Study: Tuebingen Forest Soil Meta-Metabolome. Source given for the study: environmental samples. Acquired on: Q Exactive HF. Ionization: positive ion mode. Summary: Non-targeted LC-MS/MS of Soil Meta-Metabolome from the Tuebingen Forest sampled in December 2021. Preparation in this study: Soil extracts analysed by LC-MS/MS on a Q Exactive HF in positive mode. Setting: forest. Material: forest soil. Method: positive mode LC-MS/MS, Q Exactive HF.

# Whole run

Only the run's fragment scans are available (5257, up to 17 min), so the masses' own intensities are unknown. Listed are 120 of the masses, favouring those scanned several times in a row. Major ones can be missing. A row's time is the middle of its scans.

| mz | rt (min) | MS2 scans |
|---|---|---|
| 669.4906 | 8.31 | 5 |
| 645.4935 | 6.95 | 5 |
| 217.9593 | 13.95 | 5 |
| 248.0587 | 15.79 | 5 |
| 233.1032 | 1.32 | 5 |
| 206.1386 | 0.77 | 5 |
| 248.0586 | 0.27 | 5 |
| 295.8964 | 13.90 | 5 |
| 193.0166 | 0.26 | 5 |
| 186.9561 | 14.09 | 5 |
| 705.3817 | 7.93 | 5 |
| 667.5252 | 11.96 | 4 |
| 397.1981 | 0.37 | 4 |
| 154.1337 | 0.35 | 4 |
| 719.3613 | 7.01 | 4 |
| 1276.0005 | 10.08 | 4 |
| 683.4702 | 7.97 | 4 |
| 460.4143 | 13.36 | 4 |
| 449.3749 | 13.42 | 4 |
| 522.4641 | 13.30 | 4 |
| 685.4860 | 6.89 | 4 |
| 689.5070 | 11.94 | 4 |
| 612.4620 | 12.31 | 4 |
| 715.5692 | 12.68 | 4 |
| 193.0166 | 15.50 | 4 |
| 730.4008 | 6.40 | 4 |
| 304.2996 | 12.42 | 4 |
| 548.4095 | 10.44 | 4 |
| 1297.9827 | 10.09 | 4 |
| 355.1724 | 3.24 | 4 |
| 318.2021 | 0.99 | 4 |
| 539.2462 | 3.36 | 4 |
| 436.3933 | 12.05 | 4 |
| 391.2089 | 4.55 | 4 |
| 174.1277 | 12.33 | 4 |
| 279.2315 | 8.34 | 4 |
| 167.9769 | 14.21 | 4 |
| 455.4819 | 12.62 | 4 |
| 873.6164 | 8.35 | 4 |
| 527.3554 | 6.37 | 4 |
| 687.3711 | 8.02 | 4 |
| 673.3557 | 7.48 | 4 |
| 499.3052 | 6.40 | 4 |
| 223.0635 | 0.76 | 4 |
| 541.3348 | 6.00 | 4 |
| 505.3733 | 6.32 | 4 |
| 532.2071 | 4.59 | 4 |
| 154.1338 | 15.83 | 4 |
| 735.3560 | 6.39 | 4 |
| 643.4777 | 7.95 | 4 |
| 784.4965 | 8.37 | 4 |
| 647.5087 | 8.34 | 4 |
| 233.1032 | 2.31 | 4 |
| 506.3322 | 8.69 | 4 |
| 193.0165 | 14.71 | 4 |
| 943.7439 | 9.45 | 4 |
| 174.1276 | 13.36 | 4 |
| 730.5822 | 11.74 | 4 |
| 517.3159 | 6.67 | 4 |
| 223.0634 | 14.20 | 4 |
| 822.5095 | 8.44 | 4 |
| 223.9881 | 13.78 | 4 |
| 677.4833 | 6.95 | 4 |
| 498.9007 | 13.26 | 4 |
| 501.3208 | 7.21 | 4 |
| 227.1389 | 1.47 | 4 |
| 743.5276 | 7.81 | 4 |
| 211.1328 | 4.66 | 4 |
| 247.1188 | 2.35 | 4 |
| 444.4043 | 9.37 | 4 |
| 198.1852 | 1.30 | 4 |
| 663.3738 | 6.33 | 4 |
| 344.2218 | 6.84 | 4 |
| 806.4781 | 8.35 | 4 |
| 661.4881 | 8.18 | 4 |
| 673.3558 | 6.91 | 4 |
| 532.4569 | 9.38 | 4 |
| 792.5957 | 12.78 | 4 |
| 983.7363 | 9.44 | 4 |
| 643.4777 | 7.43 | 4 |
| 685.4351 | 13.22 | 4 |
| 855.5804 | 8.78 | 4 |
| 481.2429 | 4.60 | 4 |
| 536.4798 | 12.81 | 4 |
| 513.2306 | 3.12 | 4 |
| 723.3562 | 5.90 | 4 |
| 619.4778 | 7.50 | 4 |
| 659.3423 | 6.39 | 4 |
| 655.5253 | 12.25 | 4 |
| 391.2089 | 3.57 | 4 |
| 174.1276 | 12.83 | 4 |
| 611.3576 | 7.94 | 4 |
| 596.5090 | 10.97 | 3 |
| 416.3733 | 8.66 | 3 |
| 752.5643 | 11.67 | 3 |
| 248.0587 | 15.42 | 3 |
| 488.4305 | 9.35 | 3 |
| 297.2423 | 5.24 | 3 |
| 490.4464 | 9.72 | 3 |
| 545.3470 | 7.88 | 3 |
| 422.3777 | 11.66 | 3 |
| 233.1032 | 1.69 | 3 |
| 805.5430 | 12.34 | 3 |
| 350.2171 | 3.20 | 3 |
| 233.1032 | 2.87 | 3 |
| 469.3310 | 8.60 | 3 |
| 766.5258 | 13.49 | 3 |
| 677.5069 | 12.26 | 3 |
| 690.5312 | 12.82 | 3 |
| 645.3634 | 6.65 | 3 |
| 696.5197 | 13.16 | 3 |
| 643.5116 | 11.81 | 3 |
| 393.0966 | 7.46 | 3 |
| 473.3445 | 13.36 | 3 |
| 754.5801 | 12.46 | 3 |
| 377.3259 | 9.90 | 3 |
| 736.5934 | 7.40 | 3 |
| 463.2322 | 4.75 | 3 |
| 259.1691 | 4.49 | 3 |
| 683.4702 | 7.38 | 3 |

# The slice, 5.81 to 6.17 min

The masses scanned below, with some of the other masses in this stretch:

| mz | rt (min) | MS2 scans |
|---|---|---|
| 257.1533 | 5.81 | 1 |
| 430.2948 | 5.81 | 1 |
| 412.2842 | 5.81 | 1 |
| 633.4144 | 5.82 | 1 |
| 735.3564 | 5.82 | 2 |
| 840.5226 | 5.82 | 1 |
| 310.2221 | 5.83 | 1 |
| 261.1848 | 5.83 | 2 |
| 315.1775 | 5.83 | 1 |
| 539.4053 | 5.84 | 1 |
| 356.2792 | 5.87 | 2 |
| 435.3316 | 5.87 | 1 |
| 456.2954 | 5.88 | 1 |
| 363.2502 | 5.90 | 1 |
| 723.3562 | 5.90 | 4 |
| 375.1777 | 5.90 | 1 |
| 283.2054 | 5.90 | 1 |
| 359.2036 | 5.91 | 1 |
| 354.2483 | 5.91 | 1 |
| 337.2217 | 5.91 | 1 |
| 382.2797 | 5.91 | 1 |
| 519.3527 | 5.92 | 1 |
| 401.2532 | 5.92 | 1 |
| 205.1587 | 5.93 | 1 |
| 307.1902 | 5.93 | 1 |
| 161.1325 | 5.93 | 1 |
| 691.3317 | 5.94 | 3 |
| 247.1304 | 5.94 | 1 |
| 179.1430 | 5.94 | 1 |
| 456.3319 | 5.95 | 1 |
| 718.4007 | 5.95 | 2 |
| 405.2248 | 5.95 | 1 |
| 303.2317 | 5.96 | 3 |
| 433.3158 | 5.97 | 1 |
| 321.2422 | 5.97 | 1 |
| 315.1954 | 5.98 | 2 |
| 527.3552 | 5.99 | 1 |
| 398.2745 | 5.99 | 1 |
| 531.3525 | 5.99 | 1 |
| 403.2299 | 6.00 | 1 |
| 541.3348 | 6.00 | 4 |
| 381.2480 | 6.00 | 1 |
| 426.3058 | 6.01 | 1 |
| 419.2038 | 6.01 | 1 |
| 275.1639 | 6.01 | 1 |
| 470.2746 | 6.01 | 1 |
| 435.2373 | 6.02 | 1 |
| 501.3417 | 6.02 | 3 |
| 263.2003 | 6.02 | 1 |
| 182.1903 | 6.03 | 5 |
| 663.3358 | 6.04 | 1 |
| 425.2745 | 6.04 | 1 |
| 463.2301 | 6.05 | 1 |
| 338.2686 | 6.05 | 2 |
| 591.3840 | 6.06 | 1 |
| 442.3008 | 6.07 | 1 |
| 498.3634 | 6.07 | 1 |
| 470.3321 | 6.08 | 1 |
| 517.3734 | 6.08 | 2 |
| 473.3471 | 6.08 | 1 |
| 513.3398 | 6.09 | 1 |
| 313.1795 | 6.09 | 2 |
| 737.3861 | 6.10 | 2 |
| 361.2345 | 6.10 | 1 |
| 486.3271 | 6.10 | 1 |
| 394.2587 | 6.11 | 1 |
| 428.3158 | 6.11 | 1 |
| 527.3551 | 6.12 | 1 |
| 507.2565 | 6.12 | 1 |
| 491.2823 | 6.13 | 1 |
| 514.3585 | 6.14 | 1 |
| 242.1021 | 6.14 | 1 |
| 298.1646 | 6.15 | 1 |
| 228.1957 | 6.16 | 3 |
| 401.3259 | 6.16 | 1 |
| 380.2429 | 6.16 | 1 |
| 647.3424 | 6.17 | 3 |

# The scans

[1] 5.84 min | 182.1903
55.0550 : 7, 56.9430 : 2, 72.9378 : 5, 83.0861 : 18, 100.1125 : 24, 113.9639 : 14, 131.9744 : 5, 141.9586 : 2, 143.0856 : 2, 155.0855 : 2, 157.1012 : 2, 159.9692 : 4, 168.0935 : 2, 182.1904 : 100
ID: Composition C12H24N+; not identified further. Likely class: Organonitrogen compounds.
Peak formulas, by exact mass: 182.1904: C12H24N+ (precursor); 100.1125: C6H14N+ loss of C6H10; 83.0861: C6H11+ loss of C6H13N; 55.0550: C4H7+

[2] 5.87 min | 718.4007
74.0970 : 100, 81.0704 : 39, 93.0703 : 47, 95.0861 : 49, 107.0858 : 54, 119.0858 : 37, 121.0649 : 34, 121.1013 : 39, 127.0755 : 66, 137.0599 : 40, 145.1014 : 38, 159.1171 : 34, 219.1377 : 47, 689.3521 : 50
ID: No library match. Formula: undetermined. Fragments with one fitting formula: 137.0599 C8H9O2+, 127.0755 C7H11O2+, 121.0649 C8H9O+, 119.0858 C9H11+, 107.0858 C8H11+, 95.0861 C7H11+, 93.0703 C7H9+.

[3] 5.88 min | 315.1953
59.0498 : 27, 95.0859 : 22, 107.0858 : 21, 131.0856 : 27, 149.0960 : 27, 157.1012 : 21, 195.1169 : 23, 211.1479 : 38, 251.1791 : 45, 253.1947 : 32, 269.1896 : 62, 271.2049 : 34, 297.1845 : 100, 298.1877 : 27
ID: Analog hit: 9-hydroxy-7-(2-hydroxypropan-2-yl)-1,4a-dimethyl-2,3,4,9,10,10a-hexahydrophenanthrene-1-carboxylic acid | CC(C)(O)c1ccc2c(c1)C(O)CC1C(C)(C(=O)O)CCCC21C | [M+H]+ | delta -18.0106 | -H2O. 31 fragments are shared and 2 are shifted. Ion formula C20H27O3+. The formula is firmer than the structure.
Peak formulas, by exact mass: 297.1845: C20H25O2+ loss of H2O; 269.1896: C19H25O+ loss of CH2O2; 251.1791: C19H23+ loss of CH2O2 + H2O; 211.1479: C16H19+; 195.1169: C15H15+; 157.1012: C12H13+; 149.0960: C10H13O+; 107.0858: C8H11+; 95.0859: C7H11+; 59.0498: C3H7O+

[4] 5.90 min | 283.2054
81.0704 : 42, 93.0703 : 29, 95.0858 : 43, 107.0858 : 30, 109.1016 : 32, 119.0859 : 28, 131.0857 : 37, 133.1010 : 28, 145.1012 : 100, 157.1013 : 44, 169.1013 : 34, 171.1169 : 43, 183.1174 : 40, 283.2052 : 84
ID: Composition C20H27O+; not identified further.
Peak formulas, by exact mass: 283.2052: C20H27O+ (precursor); 183.1174: C14H15+; 171.1169: C13H15+; 169.1013: C13H13+; 157.1013: C12H13+; 119.0859: C9H11+; 109.1016: C8H13+; 107.0858: C8H11+; 95.0858: C7H11+; 93.0703: C7H9+; 81.0704: C6H9+

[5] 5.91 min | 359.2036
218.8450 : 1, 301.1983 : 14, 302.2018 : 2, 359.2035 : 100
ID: Composition C16H32NaO7+; not identified further.
Peak formulas, by exact mass: 359.2035: C16H32NaO7+ (precursor); 301.1983: C14H30NaO5+ loss of C2H2O2

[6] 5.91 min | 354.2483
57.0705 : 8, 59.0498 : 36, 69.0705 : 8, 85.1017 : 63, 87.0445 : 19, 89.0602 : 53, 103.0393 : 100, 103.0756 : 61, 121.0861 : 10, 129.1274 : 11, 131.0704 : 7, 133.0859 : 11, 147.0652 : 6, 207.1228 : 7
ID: Ion C16H36NO7+, likely [M+NH4]+ of C16H32O7; structure open. Likely class: Carboxylic acids and derivatives.
Structure candidates for C16H32O7 [M+NH4]+, most likely first: 2-[2-[2-[2-(2-hexoxyethoxy)ethoxy]ethoxy]ethoxy]acetic acid, CCCCCCOCCOCCOCCOCCOCC(=O)O (43%); other (57%)
Peak formulas, by exact mass: 207.1228: C9H19O5+; 147.0652: C6H11O4+; 131.0704: C6H11O3+; 129.1274: C8H17O+; 103.0756: C5H11O2+; 103.0393: C4H7O3+; 89.0602: C4H9O2+; 87.0445: C4H7O2+; 85.1017: C6H13+; 69.0705: C5H9+; 59.0498: C3H7O+; 57.0705: C4H9+

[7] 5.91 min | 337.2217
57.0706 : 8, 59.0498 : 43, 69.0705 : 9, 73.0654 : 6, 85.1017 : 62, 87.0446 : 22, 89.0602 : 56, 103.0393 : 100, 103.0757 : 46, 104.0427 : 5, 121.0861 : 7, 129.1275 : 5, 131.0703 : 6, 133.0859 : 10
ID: Comes out with scan 6, and the two masses fit one molecule, C16H32O7, as [M+NH4]+ there and [M+H]+ here. So this ion is probably C16H33O7+.
Structure candidates for C16H32O7 [M+H]+, most likely first: 2-[2-[2-[2-(2-hexoxyethoxy)ethoxy]ethoxy]ethoxy]acetic acid, CCCCCCOCCOCCOCCOCCOCC(=O)O (29%); other (71%)
Peak formulas, by exact mass: 131.0703: C6H11O3+; 129.1275: C8H17O+; 103.0757: C5H11O2+; 103.0393: C4H7O3+; 89.0602: C4H9O2+; 87.0446: C4H7O2+; 85.1017: C6H13+; 73.0654: C4H9O+; 69.0705: C5H9+; 59.0498: C3H7O+; 57.0706: C4H9+

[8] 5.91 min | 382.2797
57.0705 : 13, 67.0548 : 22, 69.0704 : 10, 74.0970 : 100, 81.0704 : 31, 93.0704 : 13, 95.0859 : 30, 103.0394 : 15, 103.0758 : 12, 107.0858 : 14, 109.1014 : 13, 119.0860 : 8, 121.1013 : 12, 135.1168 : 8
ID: Tentative composition C18H40NO7+. This spectrum alone may not be enough to confirm it.
Peak formulas, by exact mass: 119.0860: C9H11+; 109.1014: C8H13+; 107.0858: C8H11+; 103.0758: C5H11O2+; 103.0394: C4H7O3+; 95.0859: C7H11+; 93.0704: C7H9+; 81.0704: C6H9+; 69.0704: C5H9+; 67.0548: C5H7+; 57.0705: C4H9+

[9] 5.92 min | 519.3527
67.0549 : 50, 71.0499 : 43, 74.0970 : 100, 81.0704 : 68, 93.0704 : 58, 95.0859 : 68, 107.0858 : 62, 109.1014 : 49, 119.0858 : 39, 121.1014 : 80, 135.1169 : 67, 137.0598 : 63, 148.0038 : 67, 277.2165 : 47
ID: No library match. Formula: undetermined. Fragments with one fitting formula: 137.0598 C8H9O2+, 119.0858 C9H11+, 109.1014 C8H13+, 107.0858 C8H11+, 95.0859 C7H11+, 93.0704 C7H9+, 81.0704 C6H9+.

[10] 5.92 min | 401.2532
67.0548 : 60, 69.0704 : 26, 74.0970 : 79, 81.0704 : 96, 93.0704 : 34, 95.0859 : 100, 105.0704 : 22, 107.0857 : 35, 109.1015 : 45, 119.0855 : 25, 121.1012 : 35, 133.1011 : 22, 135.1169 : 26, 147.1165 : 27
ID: Composition C21H37O7+; not identified further.
Peak formulas, by exact mass: 119.0855: C9H11+; 109.1015: C8H13+; 107.0857: C8H11+; 105.0704: C8H9+; 95.0859: C7H11+; 93.0704: C7H9+; 81.0704: C6H9+; 69.0704: C5H9+; 67.0548: C5H7+

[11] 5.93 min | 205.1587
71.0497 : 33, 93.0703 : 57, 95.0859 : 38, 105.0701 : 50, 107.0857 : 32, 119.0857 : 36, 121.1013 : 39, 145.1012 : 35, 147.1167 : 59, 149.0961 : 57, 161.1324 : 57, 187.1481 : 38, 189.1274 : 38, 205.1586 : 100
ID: Composition C14H21O+; not identified further.
Peak formulas, by exact mass: 205.1586: C14H21O+ (precursor); 189.1274: C13H17O+ loss of CH4; 187.1481: C14H19+ loss of H2O; 161.1324: C12H17+ loss of C2H4O; 149.0961: C10H13O+ loss of C4H8; 119.0857: C9H11+ loss of C5H10O; 107.0857: C8H11+ loss of C6H10O; 105.0701: C8H9+; 95.0859: C7H11+; 93.0703: C7H9+; 71.0497: C4H7O+

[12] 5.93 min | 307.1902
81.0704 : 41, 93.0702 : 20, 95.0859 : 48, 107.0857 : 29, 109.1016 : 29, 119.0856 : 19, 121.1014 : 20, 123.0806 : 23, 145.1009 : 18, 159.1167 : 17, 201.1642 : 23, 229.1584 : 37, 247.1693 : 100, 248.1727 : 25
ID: Ion C18H27O4+, likely [M+H]+ of C18H26O4; structure open.
Structure candidates for C18H26O4 [M+H]+, most likely first: CC(=O)OC1C(=O)C2(C)C(C)=CCCC2C(C)(CC=O)C1C (14%); CC(=O)OC1CC2(C)OC3C=C(C)CCC3(C)C1(C)C21CO1 (4%); CC(=O)OC1CCC2(C)C3(C)CCC(C)=CC3OC1C21CO1 (4%); CC(=O)OCC1=CCC(C)(C)C(=O)C(C)CC(C)=CC(=O)C1 (3%); CC(=O)OC1CCC2(C)C3=CC(=O)OC3(C)CCC2C1(C)C (3%); other (72%)
Peak formulas, by exact mass: 247.1693: C16H23O2+ loss of C2H4O2; 229.1584: C16H21O+ loss of C2H6O3; 201.1642: C15H21+; 123.0806: C8H11O+; 119.0856: C9H11+; 109.1016: C8H13+; 107.0857: C8H11+; 95.0859: C7H11+; 93.0702: C7H9+; 81.0704: C6H9+

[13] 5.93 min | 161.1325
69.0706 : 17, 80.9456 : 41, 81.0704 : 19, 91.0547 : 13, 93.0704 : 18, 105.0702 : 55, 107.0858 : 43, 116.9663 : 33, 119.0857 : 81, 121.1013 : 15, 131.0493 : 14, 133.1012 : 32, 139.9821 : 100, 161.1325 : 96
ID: Composition C12H17+; not identified further.
Peak formulas, by exact mass: 161.1325: C12H17+ (precursor); 119.0857: C9H11+ loss of C3H6; 107.0858: C8H11+ loss of C4H6; 105.0702: C8H9+ loss of C4H8; 93.0704: C7H9+ loss of C5H8; 91.0547: C7H7+ loss of C5H10; 81.0704: C6H9+ loss of C6H8; 69.0706: C5H9+ loss of C7H8

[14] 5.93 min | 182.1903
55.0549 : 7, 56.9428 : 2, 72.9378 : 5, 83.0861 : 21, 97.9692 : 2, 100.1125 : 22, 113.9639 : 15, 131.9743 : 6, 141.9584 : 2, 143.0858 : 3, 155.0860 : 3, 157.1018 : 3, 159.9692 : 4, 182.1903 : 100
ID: Composition C12H24N+; not identified further. Likely class: Organonitrogen compounds.
Peak formulas, by exact mass: 182.1903: C12H24N+ (precursor); 100.1125: C6H14N+ loss of C6H10; 83.0861: C6H11+ loss of C6H13N; 55.0549: C4H7+

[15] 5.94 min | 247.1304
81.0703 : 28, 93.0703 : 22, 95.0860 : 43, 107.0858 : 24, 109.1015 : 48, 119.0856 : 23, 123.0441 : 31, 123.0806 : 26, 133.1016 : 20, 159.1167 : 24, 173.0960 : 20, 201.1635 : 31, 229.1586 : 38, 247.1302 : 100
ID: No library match. Formula: undetermined. Fragments with one fitting formula: 123.0806 C8H11O+, 123.0441 C7H7O2+, 119.0856 C9H11+, 109.1015 C8H13+, 107.0858 C8H11+, 95.0860 C7H11+, 93.0703 C7H9+, 81.0703 C6H9+.

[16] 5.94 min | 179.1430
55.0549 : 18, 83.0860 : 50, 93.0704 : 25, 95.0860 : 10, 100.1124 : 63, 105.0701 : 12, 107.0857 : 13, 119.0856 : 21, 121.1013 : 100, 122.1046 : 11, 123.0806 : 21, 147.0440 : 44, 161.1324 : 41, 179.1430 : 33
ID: Ion C12H19O+, likely [M+H]+ of C12H18O; structure open.
Structure candidates for C12H18O [M+H]+, most likely first: 4-(2,4-dimethylcyclohex-3-en-1-yl)but-3-en-2-one, CC(=O)C=CC1CCC(C)=CC1C (6%); 1-(6,6-dimethyl-2-bicyclo[3.1.1]hept-2-enyl)propan-2-one, CC(=O)CC1=CCC2CC1C2(C)C (4%); other (90%)
Peak formulas, by exact mass: 179.1430: C12H19O+ (precursor); 161.1324: C12H17+ loss of H2O; 123.0806: C8H11O+ loss of C4H8; 119.0856: C9H11+ loss of C3H8O; 107.0857: C8H11+ loss of C4H8O; 105.0701: C8H9+ loss of C4H10O; 95.0860: C7H11+ loss of C5H8O; 93.0704: C7H9+ loss of C5H10O; 83.0860: C6H11+ loss of C6H8O; 55.0549: C4H7+

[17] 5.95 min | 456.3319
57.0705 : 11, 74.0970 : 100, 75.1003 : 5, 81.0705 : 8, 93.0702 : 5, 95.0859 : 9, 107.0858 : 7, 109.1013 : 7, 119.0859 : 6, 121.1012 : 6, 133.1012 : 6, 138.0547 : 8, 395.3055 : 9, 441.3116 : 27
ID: Tentative composition C25H46NO6+.
Peak formulas, by exact mass: 119.0859: C9H11+; 109.1013: C8H13+; 107.0858: C8H11+; 95.0859: C7H11+; 93.0702: C7H9+; 81.0705: C6H9+; 57.0705: C4H9+

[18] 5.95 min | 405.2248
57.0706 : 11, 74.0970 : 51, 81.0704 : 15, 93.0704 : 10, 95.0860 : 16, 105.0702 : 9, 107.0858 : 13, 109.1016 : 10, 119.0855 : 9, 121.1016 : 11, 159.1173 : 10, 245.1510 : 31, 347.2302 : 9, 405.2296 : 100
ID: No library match. Formula: undetermined. Fragments with one fitting formula: 119.0855 C9H11+, 109.1016 C8H13+, 107.0858 C8H11+, 105.0702 C8H9+, 95.0860 C7H11+, 93.0704 C7H9+, 81.0704 C6H9+.

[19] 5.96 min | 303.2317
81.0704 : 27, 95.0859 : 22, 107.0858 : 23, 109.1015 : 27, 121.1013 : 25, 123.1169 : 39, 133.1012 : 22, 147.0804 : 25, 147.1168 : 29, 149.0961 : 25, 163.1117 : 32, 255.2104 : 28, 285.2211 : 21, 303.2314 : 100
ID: Composition C20H31O2+; not identified further. Likely class: Prenol lipids.
Peak formulas, by exact mass: 303.2314: C20H31O2+ (precursor); 285.2211: C20H29O+ loss of H2O; 255.2104: C19H27+ loss of CH4O2; 163.1117: C11H15O+; 149.0961: C10H13O+; 147.0804: C10H11O+; 109.1015: C8H13+; 107.0858: C8H11+; 95.0859: C7H11+; 81.0704: C6H9+

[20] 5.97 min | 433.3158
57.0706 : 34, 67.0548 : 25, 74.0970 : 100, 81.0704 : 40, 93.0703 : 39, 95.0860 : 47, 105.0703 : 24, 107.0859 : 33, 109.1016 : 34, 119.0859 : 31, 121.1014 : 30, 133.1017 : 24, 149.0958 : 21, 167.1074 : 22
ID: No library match. Formula: undetermined. Fragments with one fitting formula: 149.0958 C10H13O+, 119.0859 C9H11+, 109.1016 C8H13+, 107.0859 C8H11+, 105.0703 C8H9+, 95.0860 C7H11+, 93.0703 C7H9+, 81.0704 C6H9+.

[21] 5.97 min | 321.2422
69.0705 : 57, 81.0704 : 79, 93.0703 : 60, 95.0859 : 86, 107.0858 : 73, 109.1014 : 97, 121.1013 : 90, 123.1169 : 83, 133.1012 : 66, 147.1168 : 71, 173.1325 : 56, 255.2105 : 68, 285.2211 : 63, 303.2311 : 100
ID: Ion C20H33O3+, likely [M+H]+ of C20H32O3; structure open. Likely class: Prenol lipids.
Peak formulas, by exact mass: 285.2211: C20H29O+ loss of 2 H2O; 255.2105: C19H27+; 173.1325: C13H17+; 109.1014: C8H13+; 107.0858: C8H11+; 95.0859: C7H11+; 93.0703: C7H9+; 81.0704: C6H9+; 69.0705: C5H9+

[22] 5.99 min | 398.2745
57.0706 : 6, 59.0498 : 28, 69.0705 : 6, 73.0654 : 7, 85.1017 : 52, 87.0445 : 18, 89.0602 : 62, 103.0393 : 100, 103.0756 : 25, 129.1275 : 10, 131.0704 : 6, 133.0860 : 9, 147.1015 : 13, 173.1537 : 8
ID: [M+NH4]+ of C18H36O8; a weak lead is CCCCCCOCCOCCOCCOCCOCCOCC(=O)O or something close to it.
Structure candidates for C18H36O8 [M+NH4]+, most likely first: CCCCCCOCCOCCOCCOCCOCCOCC(=O)O (42%); other (58%)
Peak formulas, by exact mass: 173.1537: C10H21O2+; 147.1015: C7H15O3+; 131.0704: C6H11O3+; 129.1275: C8H17O+; 103.0756: C5H11O2+; 103.0393: C4H7O3+; 89.0602: C4H9O2+; 87.0445: C4H7O2+; 85.1017: C6H13+; 73.0654: C4H9O+; 69.0705: C5H9+; 59.0498: C3H7O+; 57.0706: C4H9+

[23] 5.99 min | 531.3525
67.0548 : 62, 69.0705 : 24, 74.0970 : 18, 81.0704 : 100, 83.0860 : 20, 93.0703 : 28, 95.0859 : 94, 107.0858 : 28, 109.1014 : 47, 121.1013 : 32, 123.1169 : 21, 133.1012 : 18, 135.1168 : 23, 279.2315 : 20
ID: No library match. Formula: undetermined. Fragments with one fitting formula: 109.1014 C8H13+, 107.0858 C8H11+, 95.0859 C7H11+, 93.0703 C7H9+, 83.0860 C6H11+, 81.0704 C6H9+.

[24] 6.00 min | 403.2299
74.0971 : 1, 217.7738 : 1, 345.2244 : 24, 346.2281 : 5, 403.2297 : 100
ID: Elutes with scan 22, and the two masses fit one molecule, C18H36O8, as [M+NH4]+ there and [M+Na]+ here. That would make the ion C18H36NaO8+.
Structure candidates for C18H36O8 [M+Na]+, most likely first: CCCCCCOCCOCCOCCOCCOCCOCC(=O)O (49%); other (51%)
Peak formulas, by exact mass: 403.2297: C18H36NaO8+ (precursor); 345.2244: C16H34NaO6+ loss of C2H2O2

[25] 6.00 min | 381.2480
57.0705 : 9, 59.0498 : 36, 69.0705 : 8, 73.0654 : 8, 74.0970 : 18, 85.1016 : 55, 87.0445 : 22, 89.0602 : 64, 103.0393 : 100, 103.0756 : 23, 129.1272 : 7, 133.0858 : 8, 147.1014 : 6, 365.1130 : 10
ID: Comes out with scan 22, and the two masses fit one molecule, C18H36O8, as [M+NH4]+ there and [M+H]+ here. So this ion is probably C18H37O8+.
Structure candidates for C18H36O8 [M+H]+, most likely first: CCCCCCOCCOCCOCCOCCOCCOCC(=O)O (29%); other (71%)
Peak formulas, by exact mass: 147.1014: C7H15O3+; 129.1272: C8H17O+; 103.0756: C5H11O2+; 103.0393: C4H7O3+; 89.0602: C4H9O2+; 87.0445: C4H7O2+; 85.1016: C6H13+; 73.0654: C4H9O+; 69.0705: C5H9+; 59.0498: C3H7O+; 57.0705: C4H9+

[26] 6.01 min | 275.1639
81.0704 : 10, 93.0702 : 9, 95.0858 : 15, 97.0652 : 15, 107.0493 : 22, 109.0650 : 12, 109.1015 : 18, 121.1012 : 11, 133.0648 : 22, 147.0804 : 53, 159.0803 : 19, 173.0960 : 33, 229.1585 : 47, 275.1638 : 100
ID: [M+H]+ of C17H22O3; a weak lead is Podocarpic acid, CC1(C(=O)O)CCCC2(C)c3cc(O)ccc3CCC12 or something close to it.
Structure candidates for C17H22O3 [M+H]+, most likely first: Podocarpic acid, CC1(C(=O)O)CCCC2(C)c3cc(O)ccc3CCC12 (33%); 13-Hydroxy-8,11,13-podocarpatrien-18-oic acid, CC1(C(=O)O)CCCC2(C)c3ccc(O)cc3CCC12 (16%); other (51%)
Peak formulas, by exact mass: 275.1638: C17H23O3+ (precursor); 229.1585: C16H21O+ loss of CH2O2; 173.0960: C12H13O+; 159.0803: C11H11O+; 147.0804: C10H11O+; 133.0648: C9H9O+; 109.1015: C8H13+; 109.0650: C7H9O+; 107.0493: C7H7O+; 97.0652: C6H9O+; 95.0858: C7H11+; 93.0702: C7H9+; 81.0704: C6H9+

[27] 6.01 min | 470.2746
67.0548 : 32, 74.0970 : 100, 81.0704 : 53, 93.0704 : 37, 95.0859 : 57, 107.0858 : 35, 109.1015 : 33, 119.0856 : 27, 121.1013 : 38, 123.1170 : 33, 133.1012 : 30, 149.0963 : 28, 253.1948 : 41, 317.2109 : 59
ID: Tentative composition C24H40NO8+.
Peak formulas, by exact mass: 317.2109: C20H29O3+; 253.1948: C19H25+; 149.0963: C10H13O+; 119.0856: C9H11+; 109.1015: C8H13+; 107.0858: C8H11+; 95.0859: C7H11+; 93.0704: C7H9+; 81.0704: C6H9+; 67.0548: C5H7+

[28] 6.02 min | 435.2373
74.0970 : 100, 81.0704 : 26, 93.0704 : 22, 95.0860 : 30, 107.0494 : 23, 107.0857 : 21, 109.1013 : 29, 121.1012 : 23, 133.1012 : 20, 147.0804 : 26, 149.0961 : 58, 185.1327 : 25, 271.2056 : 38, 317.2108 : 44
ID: Tentative composition C24H35O7+.
Peak formulas, by exact mass: 317.2108: C20H29O3+; 271.2056: C19H27O+; 185.1327: C14H17+; 149.0961: C10H13O+; 147.0804: C10H11O+; 109.1013: C8H13+; 107.0857: C8H11+; 107.0494: C7H7O+; 95.0860: C7H11+; 93.0704: C7H9+; 81.0704: C6H9+

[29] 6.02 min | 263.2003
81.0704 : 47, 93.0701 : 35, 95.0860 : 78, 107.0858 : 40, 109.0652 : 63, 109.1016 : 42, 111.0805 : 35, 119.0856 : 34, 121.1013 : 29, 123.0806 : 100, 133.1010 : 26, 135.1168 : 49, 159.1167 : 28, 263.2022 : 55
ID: Ion C17H27O2+, likely [M+H]+ of C17H26O2; structure open.
Structure candidates for C17H26O2 [M+H]+, most likely first: CC1(CO)CCCC2(C)C3CCC(=O)C=C3CCC12 (23%); other (77%)
Peak formulas, by exact mass: 263.2022: C17H27O2+ (precursor); 123.0806: C8H11O+; 119.0856: C9H11+; 111.0805: C7H11O+; 109.1016: C8H13+; 109.0652: C7H9O+; 107.0858: C8H11+; 95.0860: C7H11+; 93.0701: C7H9+; 81.0704: C6H9+

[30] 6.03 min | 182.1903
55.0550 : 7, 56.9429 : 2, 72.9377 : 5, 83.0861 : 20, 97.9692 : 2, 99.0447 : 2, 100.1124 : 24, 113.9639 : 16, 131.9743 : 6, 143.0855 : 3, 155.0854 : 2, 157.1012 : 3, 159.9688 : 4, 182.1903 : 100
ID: Composition C12H24N+; not identified further.
Peak formulas, by exact mass: 182.1903: C12H24N+ (precursor); 100.1124: C6H14N+ loss of C6H10; 83.0861: C6H11+ loss of C6H13N; 55.0550: C4H7+

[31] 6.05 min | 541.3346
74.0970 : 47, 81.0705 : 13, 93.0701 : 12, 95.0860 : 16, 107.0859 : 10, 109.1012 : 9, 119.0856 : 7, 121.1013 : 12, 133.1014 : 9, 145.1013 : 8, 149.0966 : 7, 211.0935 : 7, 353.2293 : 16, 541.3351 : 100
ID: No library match. Formula: undetermined. Fragments with one fitting formula: 149.0966 C10H13O+, 119.0856 C9H11+, 109.1012 C8H13+, 107.0859 C8H11+, 95.0860 C7H11+, 93.0701 C7H9+.

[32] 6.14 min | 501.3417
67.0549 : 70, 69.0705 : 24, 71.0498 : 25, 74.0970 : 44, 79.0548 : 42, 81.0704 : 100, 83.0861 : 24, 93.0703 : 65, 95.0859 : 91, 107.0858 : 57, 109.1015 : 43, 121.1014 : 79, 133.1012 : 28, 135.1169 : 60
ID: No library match. Formula: undetermined. Fragments with one fitting formula: 109.1015 C8H13+, 107.0858 C8H11+, 95.0859 C7H11+, 93.0703 C7H9+, 83.0861 C6H11+, 81.0704 C6H9+, 79.0548 C6H7+.

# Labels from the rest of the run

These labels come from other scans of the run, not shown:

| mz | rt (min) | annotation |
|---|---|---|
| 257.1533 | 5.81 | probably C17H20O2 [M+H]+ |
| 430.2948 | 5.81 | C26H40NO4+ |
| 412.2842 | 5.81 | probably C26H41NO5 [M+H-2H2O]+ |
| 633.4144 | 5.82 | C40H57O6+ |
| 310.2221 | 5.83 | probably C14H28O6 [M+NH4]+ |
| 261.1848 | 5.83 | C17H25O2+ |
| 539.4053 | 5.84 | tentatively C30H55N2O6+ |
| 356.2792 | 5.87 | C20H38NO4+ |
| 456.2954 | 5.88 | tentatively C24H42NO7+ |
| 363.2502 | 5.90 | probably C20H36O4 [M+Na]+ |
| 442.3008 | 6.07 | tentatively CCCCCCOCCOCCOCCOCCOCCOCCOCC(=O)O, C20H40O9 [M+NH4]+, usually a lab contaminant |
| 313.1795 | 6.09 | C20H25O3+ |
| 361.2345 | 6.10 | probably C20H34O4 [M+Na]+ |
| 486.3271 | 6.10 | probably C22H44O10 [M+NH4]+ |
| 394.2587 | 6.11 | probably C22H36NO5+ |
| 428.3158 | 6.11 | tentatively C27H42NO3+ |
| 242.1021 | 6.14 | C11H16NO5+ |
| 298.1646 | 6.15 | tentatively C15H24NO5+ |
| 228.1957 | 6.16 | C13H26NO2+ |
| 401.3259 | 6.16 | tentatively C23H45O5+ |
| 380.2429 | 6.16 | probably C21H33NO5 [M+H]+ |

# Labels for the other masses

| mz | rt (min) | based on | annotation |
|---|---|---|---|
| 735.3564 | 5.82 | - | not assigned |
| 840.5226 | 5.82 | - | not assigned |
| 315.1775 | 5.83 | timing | probably [M+Na]+ of the molecule that gives 310.2221 (C14H28O6) |
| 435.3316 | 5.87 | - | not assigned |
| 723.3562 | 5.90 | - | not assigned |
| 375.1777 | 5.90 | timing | probably [M+K]+ of the molecule that gives 337.2217 (C16H32O7) |
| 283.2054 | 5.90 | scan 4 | C20H27O+ |
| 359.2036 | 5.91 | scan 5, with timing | probably [M+Na]+ of the molecule that gives 337.2217 (C16H32O7) |
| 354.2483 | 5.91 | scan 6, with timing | probably [M+NH4]+ of the molecule that gives 337.2217 (C16H32O7) |
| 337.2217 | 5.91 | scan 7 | probably C16H32O7 [M+H]+ |
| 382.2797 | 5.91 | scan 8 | tentatively C18H40NO7+ |
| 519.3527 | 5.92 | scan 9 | not assigned |
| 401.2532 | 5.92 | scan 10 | C21H37O7+ |
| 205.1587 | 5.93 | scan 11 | C14H21O+ |
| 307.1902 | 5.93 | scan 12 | probably C18H26O4 [M+H]+ |
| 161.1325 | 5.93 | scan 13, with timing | probably [M+H-H2O]+ of the molecule that gives 179.1430 (C12H18O) |
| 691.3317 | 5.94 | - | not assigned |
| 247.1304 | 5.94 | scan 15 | not assigned |
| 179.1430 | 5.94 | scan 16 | probably C12H18O [M+H]+ |
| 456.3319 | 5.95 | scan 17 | tentatively C25H46NO6+ |
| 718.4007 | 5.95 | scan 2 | not assigned |
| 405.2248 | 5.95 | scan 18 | not assigned |
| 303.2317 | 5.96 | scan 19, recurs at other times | C20H31O2+ (perhaps background, or a peak's tail) |
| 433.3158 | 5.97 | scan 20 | not assigned |
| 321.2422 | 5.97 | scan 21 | probably C20H32O3 [M+H]+ |
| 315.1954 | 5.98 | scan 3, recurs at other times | C20H27O3+ (perhaps background, or a peak's tail) |
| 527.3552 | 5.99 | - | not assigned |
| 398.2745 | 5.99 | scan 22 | tentatively CCCCCCOCCOCCOCCOCCOCCOCC(=O)O or an isomer, C18H36O8 [M+NH4]+, usually a lab contaminant |
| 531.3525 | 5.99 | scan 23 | not assigned |
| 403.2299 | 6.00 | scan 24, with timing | probably [M+Na]+ of the molecule that gives 398.2745 (tentatively CCCCCCOCCOCCOCCOCCOCCOCC(=O)O or an isomer), usually a lab contaminant |
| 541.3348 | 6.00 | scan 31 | not assigned |
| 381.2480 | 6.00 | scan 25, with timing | probably [M+H]+ of the molecule that gives 398.2745 (tentatively CCCCCCOCCOCCOCCOCCOCCOCC(=O)O or an isomer), usually a lab contaminant |
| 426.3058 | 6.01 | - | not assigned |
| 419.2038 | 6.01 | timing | probably [M+K]+ of the molecule that gives 398.2745 (tentatively CCCCCCOCCOCCOCCOCCOCCOCC(=O)O or an isomer), usually a lab contaminant |
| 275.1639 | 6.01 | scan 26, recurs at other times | tentatively Podocarpic acid or an isomer, C17H22O3 [M+H]+ (perhaps background, or a peak's tail) |
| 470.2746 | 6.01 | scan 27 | tentatively C24H40NO8+ |
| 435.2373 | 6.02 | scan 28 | tentatively C24H35O7+ |
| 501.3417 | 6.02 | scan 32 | not assigned |
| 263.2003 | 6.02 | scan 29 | probably C17H26O2 [M+H]+ |
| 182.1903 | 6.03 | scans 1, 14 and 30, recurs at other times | C12H24N+ (perhaps background, or a peak's tail) |
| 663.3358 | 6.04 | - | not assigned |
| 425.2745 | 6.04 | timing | probably [M+H]+ of the molecule that gives 442.3008 (tentatively CCCCCCOCCOCCOCCOCCOCCOCCOCC(=O)O), usually a lab contaminant |
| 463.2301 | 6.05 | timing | probably [M+K]+ of the molecule that gives 442.3008 (tentatively CCCCCCOCCOCCOCCOCCOCCOCCOCC(=O)O), usually a lab contaminant |
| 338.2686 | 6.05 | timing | probably [M+NH4]+ of the molecule that gives 321.2422 (C20H32O3) |
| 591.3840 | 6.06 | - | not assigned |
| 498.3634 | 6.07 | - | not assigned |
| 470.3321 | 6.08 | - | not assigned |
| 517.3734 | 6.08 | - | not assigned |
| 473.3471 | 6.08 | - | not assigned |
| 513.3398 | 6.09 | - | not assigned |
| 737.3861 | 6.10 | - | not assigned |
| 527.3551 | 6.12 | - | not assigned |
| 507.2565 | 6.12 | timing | probably [M+K]+ of the molecule that gives 486.3271 (C22H44O10) |
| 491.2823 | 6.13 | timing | probably [M+Na]+ of the molecule that gives 486.3271 (C22H44O10) |
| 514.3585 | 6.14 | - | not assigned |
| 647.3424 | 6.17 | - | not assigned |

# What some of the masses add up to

- At 5.83 min, 2 masses probably come from one molecule, C14H28O6: 310.2221 [M+NH4]+ and 315.1775 [M+Na]+.
- At 5.91 min, 4 masses probably come from one molecule, C16H32O7: 337.2217 [M+H]+, 359.2036 [M+Na]+, 354.2483 [M+NH4]+ and 375.1777 [M+K]+.
- At 5.94 min, 2 masses probably come from one molecule, C12H18O: 179.1430 [M+H]+ and 161.1325 [M+H-H2O]+.
- At 5.97 min, 2 masses probably come from one molecule, C20H32O3: 321.2422 [M+H]+ and 338.2686 [M+NH4]+.
- At 5.99 min, 4 masses probably come from one molecule, tentatively CCCCCCOCCOCCOCCOCCOCCOCC(=O)O or an isomer (C18H36O8), usually a lab contaminant: 398.2745 [M+NH4]+, 381.2480 [M+H]+, 403.2299 [M+Na]+ and 419.2038 [M+K]+.
- At 6.07 min, 3 masses probably come from one molecule, tentatively CCCCCCOCCOCCOCCOCCOCCOCCOCC(=O)O (C20H40O9), usually a lab contaminant: 442.3008 [M+NH4]+, 425.2745 [M+H]+ and 463.2301 [M+K]+.
- At 6.10 min, 3 masses probably come from one molecule, C22H44O10: 486.3271 [M+NH4]+, 491.2823 [M+Na]+ and 507.2565 [M+K]+.